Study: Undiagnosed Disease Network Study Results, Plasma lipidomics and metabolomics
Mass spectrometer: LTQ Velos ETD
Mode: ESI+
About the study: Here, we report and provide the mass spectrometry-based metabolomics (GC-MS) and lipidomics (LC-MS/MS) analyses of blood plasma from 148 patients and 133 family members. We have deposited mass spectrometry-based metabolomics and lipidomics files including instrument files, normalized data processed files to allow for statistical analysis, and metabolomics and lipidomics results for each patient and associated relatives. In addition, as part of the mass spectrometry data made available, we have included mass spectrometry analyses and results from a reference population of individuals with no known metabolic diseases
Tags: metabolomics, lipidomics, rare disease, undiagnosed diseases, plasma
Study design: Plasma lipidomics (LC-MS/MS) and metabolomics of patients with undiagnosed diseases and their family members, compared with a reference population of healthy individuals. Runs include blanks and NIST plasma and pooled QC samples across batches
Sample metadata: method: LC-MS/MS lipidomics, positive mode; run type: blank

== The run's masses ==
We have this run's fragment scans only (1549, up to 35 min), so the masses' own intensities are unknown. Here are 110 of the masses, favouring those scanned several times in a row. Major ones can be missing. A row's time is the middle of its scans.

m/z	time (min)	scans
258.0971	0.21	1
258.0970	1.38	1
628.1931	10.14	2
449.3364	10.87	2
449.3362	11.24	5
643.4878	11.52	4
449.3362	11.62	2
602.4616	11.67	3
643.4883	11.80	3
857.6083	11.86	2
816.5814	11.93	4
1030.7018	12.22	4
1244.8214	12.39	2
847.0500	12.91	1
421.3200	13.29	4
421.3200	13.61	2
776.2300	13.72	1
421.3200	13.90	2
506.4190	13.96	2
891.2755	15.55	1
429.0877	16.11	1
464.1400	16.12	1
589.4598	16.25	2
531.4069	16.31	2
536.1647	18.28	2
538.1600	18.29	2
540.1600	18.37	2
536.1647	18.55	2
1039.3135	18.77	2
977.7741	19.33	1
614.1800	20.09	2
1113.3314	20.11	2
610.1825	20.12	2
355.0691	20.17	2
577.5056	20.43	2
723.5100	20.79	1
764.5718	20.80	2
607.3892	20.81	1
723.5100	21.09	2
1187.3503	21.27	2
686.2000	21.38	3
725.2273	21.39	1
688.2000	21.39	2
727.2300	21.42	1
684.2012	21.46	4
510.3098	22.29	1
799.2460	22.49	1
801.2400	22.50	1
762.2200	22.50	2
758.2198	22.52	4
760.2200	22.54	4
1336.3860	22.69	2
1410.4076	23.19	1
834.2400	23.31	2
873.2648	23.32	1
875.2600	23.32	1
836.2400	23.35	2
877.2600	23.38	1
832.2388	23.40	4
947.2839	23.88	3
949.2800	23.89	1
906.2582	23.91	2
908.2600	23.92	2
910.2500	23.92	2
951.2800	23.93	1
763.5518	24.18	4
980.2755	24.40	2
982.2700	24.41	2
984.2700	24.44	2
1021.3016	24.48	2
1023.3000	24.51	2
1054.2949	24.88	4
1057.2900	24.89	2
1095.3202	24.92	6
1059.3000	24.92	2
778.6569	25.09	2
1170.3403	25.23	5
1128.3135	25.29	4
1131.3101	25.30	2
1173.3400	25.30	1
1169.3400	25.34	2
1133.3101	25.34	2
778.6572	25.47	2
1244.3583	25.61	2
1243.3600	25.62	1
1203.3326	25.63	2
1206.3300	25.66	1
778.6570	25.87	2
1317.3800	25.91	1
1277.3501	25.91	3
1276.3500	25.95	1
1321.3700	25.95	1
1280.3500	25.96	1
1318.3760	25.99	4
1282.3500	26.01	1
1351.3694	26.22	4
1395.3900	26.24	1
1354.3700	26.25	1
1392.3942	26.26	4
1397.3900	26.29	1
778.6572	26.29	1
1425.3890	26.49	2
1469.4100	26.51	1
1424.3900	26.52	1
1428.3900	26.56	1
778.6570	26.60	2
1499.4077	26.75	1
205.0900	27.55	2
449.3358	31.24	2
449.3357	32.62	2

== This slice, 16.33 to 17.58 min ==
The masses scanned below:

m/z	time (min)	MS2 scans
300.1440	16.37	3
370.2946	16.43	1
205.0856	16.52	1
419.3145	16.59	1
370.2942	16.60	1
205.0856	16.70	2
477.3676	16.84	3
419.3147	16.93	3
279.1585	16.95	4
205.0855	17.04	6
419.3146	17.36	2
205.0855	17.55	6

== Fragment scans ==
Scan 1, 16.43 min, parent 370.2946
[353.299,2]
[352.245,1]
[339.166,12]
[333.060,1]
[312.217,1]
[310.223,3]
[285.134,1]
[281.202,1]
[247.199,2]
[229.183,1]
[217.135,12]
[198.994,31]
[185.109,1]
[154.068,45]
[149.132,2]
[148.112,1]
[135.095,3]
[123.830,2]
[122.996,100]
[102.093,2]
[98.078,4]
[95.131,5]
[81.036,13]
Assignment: Tentative composition C21H40NO4+. A better scan would help confirm this.

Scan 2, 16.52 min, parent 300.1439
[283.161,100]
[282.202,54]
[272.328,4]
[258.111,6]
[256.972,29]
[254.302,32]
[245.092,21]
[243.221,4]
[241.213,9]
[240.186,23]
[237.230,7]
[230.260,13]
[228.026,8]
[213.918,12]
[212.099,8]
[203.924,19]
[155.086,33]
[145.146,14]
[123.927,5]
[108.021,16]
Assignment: By mass alone: 155.086 C12H11+, 145.146 C6H17N4+. No confident formula. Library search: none.

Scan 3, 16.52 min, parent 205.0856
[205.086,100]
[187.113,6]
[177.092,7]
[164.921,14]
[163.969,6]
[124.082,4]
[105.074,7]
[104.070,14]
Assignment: Tentative composition C12H13O3+. A better scan would help confirm this.

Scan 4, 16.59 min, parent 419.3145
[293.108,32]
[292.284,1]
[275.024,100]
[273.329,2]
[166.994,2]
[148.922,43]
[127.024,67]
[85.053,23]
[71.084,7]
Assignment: The ion is C26H43O4+. A better scan would help confirm this. Some main peaks are unassigned, so the spectrum may be mixed.

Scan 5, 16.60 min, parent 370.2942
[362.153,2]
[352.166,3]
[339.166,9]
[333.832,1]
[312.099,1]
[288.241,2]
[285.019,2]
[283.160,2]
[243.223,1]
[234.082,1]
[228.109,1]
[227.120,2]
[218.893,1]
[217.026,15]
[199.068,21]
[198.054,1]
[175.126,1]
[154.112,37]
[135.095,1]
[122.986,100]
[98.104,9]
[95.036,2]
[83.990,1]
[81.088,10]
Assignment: Tentative composition C21H40NO4+. A better scan would help confirm this. Some main peaks are unassigned, so the spectrum may be mixed.

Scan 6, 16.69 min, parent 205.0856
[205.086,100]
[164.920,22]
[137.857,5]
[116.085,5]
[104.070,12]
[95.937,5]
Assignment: Tentative composition C12H13O3+. A better scan would help confirm this.

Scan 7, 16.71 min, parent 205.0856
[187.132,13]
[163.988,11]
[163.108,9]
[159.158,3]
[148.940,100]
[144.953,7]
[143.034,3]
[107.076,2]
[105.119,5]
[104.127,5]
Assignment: Tentative composition C12H13O3+. A better scan would help confirm this. Some main peaks are unassigned, so the spectrum may be mixed.

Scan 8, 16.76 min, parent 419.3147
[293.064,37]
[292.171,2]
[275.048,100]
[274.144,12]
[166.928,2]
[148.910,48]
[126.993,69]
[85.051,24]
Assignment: The ion is C26H43O4+. A better scan would help confirm this. Some main peaks are unassigned, so the spectrum may be mixed.

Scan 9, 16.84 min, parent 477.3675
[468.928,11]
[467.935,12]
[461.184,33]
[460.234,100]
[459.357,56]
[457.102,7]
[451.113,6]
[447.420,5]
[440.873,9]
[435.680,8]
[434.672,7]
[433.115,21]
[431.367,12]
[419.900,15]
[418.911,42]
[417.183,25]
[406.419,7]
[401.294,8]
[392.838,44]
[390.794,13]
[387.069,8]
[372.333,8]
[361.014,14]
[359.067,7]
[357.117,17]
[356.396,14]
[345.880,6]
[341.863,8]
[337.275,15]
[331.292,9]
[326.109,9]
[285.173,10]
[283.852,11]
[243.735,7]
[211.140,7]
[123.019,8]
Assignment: Tentative composition C28H49N2O4+. Some main peaks are unassigned, so the spectrum may be mixed.

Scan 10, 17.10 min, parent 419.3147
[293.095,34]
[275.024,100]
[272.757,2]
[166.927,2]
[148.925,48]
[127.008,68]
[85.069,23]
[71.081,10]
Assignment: Tentative composition C26H43O4+. A better scan would help confirm this. Some main peaks are unassigned, so the spectrum may be mixed.

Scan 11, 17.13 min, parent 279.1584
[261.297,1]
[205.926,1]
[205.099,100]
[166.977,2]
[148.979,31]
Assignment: The ion is C16H23O4+. A better scan would help confirm this.

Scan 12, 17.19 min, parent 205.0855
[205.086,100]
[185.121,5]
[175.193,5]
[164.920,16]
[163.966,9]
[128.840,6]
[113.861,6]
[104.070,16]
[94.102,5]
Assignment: Tentative composition C12H13O3+. A better scan would help confirm this.

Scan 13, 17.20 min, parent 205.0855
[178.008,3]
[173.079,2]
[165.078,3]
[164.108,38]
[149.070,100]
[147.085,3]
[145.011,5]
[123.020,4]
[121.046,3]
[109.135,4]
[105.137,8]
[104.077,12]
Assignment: Tentative composition C12H13O3+. A better scan would help confirm this. Some main peaks are unassigned, so the spectrum may be mixed.

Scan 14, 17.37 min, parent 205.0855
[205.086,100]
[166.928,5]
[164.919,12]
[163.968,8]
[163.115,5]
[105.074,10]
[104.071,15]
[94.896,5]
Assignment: Tentative composition C12H13O3+. A better scan would help confirm this.

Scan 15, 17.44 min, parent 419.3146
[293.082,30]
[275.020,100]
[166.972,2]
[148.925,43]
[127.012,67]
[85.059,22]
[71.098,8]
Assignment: Tentative composition C26H43O4+. A better scan would help confirm this. Some main peaks are unassigned, so the spectrum may be mixed.

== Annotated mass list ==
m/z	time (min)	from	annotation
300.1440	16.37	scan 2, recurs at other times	no label (perhaps background, or a peak's tail)
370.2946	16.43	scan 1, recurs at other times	tentatively C21H40NO4+ (perhaps background, or a peak's tail)
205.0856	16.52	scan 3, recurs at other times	tentatively C12H13O3+ (perhaps background, or a peak's tail)
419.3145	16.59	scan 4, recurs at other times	probably C26H43O4+ (the spectrum may be mixed) (perhaps background, or a peak's tail)
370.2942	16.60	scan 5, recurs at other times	tentatively C21H40NO4+ (the spectrum may be mixed) (perhaps background, or a peak's tail)
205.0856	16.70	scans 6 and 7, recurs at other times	tentatively C12H13O3+ (perhaps background, or a peak's tail)
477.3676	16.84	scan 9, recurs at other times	tentatively C28H49N2O4+ (the spectrum may be mixed) (perhaps background, or a peak's tail)
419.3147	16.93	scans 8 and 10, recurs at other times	probably C26H43O4+ (the spectrum may be mixed) (perhaps background, or a peak's tail)
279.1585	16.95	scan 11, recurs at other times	probably C16H23O4+ (perhaps background, or a peak's tail)
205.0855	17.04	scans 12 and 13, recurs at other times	tentatively C12H13O3+ (perhaps background, or a peak's tail)
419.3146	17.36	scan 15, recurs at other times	tentatively C26H43O4+ (the spectrum may be mixed) (perhaps background, or a peak's tail)
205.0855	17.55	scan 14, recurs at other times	tentatively C12H13O3+ (perhaps background, or a peak's tail)